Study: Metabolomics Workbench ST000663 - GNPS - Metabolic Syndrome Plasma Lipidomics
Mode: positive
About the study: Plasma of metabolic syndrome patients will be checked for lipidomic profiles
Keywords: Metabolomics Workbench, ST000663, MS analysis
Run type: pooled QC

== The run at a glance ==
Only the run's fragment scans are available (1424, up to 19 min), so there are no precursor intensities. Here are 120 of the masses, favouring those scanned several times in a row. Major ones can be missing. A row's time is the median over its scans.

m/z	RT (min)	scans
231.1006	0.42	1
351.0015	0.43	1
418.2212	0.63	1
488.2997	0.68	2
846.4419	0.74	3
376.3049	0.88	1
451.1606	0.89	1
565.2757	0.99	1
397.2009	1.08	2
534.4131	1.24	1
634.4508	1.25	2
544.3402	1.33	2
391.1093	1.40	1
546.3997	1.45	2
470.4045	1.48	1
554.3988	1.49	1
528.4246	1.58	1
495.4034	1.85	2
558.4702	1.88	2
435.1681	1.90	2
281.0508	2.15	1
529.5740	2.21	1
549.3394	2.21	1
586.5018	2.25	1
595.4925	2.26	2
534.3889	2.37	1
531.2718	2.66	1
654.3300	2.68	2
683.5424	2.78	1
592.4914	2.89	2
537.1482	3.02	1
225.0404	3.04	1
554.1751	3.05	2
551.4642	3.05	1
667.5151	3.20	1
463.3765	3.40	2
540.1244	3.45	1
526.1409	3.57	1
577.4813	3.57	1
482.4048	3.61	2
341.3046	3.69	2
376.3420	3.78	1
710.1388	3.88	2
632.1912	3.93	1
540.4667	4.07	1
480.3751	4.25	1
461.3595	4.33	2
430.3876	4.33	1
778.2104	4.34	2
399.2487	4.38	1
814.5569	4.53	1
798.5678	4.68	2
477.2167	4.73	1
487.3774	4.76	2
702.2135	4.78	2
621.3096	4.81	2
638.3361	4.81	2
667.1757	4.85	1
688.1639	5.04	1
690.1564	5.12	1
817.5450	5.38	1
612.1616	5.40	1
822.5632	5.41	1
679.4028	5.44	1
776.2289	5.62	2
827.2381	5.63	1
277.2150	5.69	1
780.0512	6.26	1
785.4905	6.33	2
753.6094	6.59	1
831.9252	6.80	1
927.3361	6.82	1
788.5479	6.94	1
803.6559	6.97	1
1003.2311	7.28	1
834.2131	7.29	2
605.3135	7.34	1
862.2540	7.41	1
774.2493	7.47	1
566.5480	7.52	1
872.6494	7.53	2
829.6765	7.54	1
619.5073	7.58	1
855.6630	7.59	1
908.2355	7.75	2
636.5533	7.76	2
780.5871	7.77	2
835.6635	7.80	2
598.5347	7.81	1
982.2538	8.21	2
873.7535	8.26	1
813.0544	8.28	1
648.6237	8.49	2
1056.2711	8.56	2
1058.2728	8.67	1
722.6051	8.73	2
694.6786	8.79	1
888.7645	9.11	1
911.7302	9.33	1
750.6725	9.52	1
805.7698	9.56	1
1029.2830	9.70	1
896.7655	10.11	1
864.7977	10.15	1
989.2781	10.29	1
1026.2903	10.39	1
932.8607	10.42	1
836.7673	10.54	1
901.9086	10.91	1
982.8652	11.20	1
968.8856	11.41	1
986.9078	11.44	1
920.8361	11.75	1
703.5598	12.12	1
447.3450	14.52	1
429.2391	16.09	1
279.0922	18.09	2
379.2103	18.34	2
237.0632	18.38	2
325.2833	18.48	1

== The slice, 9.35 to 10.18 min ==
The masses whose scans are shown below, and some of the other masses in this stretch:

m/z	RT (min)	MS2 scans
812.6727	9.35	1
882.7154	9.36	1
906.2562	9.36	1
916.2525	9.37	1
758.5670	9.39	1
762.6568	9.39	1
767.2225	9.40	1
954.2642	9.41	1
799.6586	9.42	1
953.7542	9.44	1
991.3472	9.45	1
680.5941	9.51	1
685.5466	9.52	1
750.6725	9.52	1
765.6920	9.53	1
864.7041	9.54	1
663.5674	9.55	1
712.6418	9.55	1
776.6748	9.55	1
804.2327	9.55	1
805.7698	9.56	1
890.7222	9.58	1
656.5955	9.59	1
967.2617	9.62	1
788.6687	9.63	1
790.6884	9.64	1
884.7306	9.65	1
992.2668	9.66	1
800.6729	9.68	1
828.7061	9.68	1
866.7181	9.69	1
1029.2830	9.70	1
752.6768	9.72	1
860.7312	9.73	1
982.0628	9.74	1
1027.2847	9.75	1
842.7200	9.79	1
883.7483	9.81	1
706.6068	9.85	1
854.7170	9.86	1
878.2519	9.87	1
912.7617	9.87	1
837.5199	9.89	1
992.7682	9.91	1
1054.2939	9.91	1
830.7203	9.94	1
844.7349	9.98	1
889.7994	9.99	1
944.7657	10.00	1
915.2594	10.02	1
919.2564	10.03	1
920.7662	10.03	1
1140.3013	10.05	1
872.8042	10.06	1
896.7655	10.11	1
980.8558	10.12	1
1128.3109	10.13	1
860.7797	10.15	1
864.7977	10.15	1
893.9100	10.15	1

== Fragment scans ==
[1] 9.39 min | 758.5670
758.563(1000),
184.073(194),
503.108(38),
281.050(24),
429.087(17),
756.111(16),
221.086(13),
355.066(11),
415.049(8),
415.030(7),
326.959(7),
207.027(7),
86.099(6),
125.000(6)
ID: phosphatidylcholine; PC 34:2; C42H80NO8P; [M+H]+. Only the total of carbons and double bonds is known.
Fragment ions: 184.073 C5H15NO4P+; 758.563 C42H81NO8P+ (precursor)

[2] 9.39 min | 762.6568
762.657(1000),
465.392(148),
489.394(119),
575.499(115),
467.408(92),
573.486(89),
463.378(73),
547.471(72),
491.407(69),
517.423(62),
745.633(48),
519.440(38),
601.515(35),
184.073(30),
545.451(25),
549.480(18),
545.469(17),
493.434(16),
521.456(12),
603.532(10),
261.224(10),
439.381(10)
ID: [M+NH4]+ of TG 44:3, C47H84O6 (rule-based lipid annotation).
Fragment ions: 439.381 C27H51O4+; 463.378 C29H51O4+; 465.392 C29H53O4+; 467.408 C29H55O4+; 489.394 C31H53O4+; 491.407 C31H55O4+; 517.423 C33H57O4+; 519.440 C33H59O4+; 521.456 C33H61O4+; 547.471 C35H63O4+; 573.486 C37H65O4+; 603.532 C39H71O4+; 745.633 C47H85O6+; 762.657 C47H88NO6+ (precursor)

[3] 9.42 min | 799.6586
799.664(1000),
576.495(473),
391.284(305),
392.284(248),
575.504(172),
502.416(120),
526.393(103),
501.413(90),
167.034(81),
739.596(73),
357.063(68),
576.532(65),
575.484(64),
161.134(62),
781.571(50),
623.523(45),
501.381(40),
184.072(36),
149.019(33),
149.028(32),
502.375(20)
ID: Ion formula probably C50H88NO6+. The selected precursor is its M+1 isotope peak.

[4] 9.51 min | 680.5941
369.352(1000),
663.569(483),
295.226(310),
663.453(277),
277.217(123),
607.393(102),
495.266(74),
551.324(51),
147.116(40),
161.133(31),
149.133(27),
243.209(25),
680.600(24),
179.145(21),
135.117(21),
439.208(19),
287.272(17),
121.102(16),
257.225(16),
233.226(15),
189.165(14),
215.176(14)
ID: Likely formula C45H74O3 ([M+NH4]+, ion C45H78NO3+). Estimated probability 0.99. Class: Steroids and steroid derivatives.
Fragment ions: 147.116 C11H15+; 277.217 C18H29O2+; 295.226 C18H31O3+; 369.352 C27H45+; 663.569 C45H75O3+; 680.600 C45H78NO3+ (precursor)
Structure candidates for C45H74O3 [M+NH4]+, most likely first: 14% CCCCCc1oc(CCCCCCC(=O)OC2CCC3(C)C(=CCC4C3CCC3(C)C(C(C)CCCC(C)C)CCC43)C2)c(C)c1C; 10% CCCc1oc(CCCCCCCCC(=O)OC2CCC3(C)C(=CCC4C3CCC3(C)C(C(C)CCCC(C)C)CCC43)C2)c(C)c1C; 76% none of these

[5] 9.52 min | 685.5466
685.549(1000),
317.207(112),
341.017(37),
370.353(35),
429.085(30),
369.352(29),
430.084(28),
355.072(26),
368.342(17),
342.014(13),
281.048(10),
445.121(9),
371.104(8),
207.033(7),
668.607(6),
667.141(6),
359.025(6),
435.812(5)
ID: Comes out with scan 4, and together they fit one molecule, C45H74O3, as [M+NH4]+ there and [M+Na]+ here. So this ion is probably C45H74NaO3+.

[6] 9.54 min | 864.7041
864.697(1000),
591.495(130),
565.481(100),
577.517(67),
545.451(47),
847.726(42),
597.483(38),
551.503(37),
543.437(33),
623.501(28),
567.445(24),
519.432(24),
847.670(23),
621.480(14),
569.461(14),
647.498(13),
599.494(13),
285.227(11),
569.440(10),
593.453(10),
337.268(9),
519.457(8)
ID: triacylglycerol; TG 52:8; C55H90O6; [M+NH4]+.
Fragment ions: 519.432 C32H57NO4+•; 519.457 C37H59O+; 551.503 C35H67O4+; 565.481 C35H65O5+; 567.445 C37H59O4+; 577.517 C37H69O4+; 591.495 C37H67O5+; 593.453 C39H61O4+; 599.494 C38H65NO4+•; 621.480 C40H63NO4+•; 623.501 C41H67O4+

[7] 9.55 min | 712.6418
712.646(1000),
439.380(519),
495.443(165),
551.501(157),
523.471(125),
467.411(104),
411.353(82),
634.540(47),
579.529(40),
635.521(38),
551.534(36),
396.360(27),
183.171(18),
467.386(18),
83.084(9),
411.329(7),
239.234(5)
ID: Level 3: TG 40:0 | C43H82O6 | [M+NH4]+. Sum composition; the individual chains are not resolved.
Fragment ions: 439.380 C27H51O4+; 467.411 C29H55O4+; 495.443 C31H59O4+; 523.471 C33H63O4+; 551.501 C35H67O4+; 712.646 C43H86NO6+ (precursor)

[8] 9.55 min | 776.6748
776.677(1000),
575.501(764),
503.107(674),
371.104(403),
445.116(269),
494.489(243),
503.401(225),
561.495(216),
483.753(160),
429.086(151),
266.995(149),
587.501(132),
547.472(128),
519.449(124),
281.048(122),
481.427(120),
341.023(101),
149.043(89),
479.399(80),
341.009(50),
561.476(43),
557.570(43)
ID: Ion formula C48H90NO6+; adduct and structure open.

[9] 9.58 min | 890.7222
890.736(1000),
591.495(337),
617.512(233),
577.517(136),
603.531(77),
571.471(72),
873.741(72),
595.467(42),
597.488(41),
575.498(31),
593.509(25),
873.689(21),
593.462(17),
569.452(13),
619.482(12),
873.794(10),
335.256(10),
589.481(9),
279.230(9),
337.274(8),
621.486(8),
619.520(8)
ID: Ion formula C57H96NO6+; adduct and structure open. This scan alone may not settle the call.

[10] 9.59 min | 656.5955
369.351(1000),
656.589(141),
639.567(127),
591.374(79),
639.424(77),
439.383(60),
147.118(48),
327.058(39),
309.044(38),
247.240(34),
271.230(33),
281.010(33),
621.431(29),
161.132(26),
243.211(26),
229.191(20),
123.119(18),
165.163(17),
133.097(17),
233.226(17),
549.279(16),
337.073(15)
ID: Likely formula C43H74O3 ([M+NH4]+, ion C43H78NO3+). Estimated probability 0.74. Class: Steroids and steroid derivatives.
Fragment ions: 147.118 C11H15+; 369.351 C27H45+

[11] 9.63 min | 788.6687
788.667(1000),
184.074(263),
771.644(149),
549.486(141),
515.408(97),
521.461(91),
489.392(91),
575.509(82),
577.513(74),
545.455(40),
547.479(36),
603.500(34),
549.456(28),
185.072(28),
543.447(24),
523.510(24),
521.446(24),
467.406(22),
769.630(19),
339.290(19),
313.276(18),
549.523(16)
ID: Mass differences fit NH3 to 771.644. No confident formula. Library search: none.

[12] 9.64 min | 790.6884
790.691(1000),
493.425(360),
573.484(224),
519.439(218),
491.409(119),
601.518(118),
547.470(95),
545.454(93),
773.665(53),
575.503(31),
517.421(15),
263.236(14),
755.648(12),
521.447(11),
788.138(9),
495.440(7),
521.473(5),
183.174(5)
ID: triacylglycerol; TG 46:3; C49H88O6; [M+NH4]+.
Fragment ions: 263.236 C18H31O+; 491.409 C31H55O4+; 493.425 C31H57O4+; 519.439 C33H59O4+; 545.454 C35H61O4+; 547.470 C35H63O4+; 573.484 C37H65O4+; 575.503 C37H67O4+; 601.518 C39H69O4+; 773.665 C49H89O6+; 790.691 C49H92NO6+ (precursor)

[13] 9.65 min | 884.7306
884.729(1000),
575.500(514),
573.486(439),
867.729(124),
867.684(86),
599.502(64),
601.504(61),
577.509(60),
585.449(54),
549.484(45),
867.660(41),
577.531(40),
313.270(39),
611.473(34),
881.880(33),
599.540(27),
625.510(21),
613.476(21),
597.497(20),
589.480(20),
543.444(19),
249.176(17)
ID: Ion formula C55H98NO7+; adduct and structure open. Estimated probability 0.97. Class: Glycerolipids. This scan alone may not settle the call.
Fragment ions: 549.484 C35H65O4+; 573.486 C37H65O4+; 577.509 C36H67NO4+•; 585.449 C37H61O5+; 599.502 C39H67O4+; 599.540 C40H71O3+; 601.504 C35H69O7+; 867.729 C55H97NO6+•; 884.729 C55H98NO7+ (precursor)

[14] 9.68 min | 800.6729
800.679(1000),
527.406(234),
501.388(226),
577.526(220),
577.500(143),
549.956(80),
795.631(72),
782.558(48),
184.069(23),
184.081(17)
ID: Ion formula C48H91NNaO6+; adduct and structure open. This ion alone may not settle the call.

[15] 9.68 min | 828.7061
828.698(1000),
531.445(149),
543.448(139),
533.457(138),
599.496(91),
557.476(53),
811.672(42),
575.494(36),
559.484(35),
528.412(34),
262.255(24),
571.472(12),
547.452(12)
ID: No confident formula. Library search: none. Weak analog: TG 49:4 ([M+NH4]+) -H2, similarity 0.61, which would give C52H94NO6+.

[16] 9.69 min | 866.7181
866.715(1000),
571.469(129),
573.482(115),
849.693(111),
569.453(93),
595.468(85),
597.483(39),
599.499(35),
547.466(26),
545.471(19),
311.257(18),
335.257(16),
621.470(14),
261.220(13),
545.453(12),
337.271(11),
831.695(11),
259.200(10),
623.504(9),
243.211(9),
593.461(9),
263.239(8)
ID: triacylglycerol; TG 52:7; C55H92O6; [M+NH4]+.
Fragment ions: 243.211 C18H27+; 261.220 C18H29O+; 263.239 C18H31O+; 311.257 C19H35O3+; 335.257 C21H35O3+; 545.471 C39H61O+; 593.461 C39H61O4+; 623.504 C41H67O4+; 849.693 C55H93O6+; 866.715 C55H96NO6+ (precursor)

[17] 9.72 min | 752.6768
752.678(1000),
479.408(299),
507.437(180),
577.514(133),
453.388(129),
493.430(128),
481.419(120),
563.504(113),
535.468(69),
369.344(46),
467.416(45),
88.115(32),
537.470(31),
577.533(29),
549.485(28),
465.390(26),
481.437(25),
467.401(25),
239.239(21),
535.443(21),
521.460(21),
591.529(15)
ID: Ion formula probably C46H90NO6+. This scan alone may not settle the call.

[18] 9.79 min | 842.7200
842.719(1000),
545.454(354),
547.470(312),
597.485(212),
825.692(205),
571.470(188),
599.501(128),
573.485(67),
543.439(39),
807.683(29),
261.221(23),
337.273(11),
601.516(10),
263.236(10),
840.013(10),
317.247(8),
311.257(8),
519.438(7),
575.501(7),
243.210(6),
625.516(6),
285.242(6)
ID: [M+NH4]+ of TG 50:5, C53H92O6 (rule-based lipid annotation). Sum composition; the individual chains are not resolved.
Fragment ions: 261.221 C18H29O+; 543.439 C35H59O4+; 545.454 C35H61O4+; 547.470 C35H63O4+; 571.470 C37H63O4+; 573.485 C37H65O4+; 597.485 C39H65O4+; 599.501 C39H67O4+; 807.683 C53H91O5+; 825.692 C53H93O6+; 842.719 C53H96NO6+ (precursor)

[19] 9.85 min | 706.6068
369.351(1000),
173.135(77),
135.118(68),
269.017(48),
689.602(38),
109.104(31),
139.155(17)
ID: Probably CE 20:4;O, C47H76O3, as [M+NH4]+. This scan alone may not settle the call. Estimated probability 0.87.
Fragment ions: 369.351 C27H45+

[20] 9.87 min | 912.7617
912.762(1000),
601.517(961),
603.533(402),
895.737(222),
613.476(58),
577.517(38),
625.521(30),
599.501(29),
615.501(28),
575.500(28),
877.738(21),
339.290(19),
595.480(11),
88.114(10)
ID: Ion formula probably C57H102NO7+.
Fragment ions: 601.517 C39H69O4+; 603.533 C39H71O4+; 895.737 C57H99O7+; 912.762 C57H102NO7+ (precursor)

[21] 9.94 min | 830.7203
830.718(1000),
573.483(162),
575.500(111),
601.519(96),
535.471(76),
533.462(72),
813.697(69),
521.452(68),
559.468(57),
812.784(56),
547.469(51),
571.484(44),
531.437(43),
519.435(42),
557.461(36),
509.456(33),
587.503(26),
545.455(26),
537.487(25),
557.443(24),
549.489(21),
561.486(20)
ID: Ion formula C52H96NO6+; adduct and structure open. This scan alone may not settle the call.

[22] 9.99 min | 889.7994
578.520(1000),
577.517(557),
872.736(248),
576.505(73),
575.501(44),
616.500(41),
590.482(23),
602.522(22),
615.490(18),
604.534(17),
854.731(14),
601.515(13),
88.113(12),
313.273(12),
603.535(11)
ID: Ion formula probably C56H106NO6+. The selected precursor is its M+1 isotope peak.

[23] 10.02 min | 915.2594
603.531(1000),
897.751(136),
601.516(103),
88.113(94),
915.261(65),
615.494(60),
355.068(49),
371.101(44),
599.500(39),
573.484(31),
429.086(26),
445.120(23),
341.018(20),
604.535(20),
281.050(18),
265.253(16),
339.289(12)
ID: Likely siloxane background ion. This scan alone may not settle the call. Estimated probability 0.93.

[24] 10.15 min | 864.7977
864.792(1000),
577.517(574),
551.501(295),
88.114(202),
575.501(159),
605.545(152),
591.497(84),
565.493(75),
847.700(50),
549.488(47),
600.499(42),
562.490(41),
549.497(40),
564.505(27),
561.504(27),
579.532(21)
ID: Ion formula C54H106NO6+; adduct and structure open. Estimated probability 0.96. Class: Glycerolipids. This scan alone may not settle the call.
Fragment ions: 549.488 C35H65O4+; 551.501 C35H67O4+; 577.517 C37H69O4+

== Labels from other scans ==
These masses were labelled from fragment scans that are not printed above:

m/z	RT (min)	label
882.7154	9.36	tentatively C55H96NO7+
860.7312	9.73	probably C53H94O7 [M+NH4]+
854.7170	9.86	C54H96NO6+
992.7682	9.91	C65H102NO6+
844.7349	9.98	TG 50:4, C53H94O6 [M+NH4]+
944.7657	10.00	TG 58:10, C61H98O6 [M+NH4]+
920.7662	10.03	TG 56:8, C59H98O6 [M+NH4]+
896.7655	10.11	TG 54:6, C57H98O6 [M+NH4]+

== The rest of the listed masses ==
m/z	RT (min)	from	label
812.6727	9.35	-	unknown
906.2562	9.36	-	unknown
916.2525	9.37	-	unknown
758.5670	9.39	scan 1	PC 34:2, C42H80NO8P [M+H]+
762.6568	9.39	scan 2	TG 44:3, C47H84O6 [M+NH4]+
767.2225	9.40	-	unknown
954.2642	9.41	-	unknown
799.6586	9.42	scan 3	perhaps an isotope peak of C50H88NO6+
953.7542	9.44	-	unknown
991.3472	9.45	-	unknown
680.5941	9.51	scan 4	probably C45H74O3 [M+NH4]+
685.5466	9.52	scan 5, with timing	probably [M+Na]+ of the molecule that gives 680.5941 (C45H74O3)
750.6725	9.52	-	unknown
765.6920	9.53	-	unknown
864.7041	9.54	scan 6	TG 52:8, C55H90O6 [M+NH4]+
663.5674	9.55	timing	probably [M+H]+ of the molecule that gives 680.5941 (C45H74O3)
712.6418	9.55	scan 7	TG 40:0, C43H82O6 [M+NH4]+
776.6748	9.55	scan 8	probably C48H90NO6+
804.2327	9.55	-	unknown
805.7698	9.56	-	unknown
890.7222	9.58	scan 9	probably C57H96NO6+
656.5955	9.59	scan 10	probably C43H74O3 [M+NH4]+
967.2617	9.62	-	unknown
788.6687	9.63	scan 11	unknown
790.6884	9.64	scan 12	TG 46:3, C49H88O6 [M+NH4]+
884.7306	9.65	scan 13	probably C55H98NO7+
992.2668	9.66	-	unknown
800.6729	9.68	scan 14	probably C48H91NNaO6+
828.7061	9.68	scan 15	unknown
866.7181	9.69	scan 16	TG 52:7, C55H92O6 [M+NH4]+
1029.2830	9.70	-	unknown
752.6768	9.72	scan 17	tentatively C46H90NO6+
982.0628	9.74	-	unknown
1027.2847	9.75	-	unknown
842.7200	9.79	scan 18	TG 50:5, C53H92O6 [M+NH4]+
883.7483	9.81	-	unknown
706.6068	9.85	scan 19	likely CE 20:4;O, C47H76O3 [M+NH4]+
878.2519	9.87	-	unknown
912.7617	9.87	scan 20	tentatively C57H102NO7+
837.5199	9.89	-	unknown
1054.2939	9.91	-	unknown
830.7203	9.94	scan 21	probably C52H96NO6+
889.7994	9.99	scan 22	perhaps an isotope peak of C56H106NO6+
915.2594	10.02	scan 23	probably a siloxane background ion
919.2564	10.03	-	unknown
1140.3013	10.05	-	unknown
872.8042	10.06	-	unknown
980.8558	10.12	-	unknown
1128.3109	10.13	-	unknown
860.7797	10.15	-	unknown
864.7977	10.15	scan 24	probably C54H106NO6+
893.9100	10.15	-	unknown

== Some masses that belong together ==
- At 9.51 min, 3 masses probably come from one molecule, C45H74O3: 680.5941 [M+NH4]+, 663.5674 [M+H]+ and 685.5466 [M+Na]+.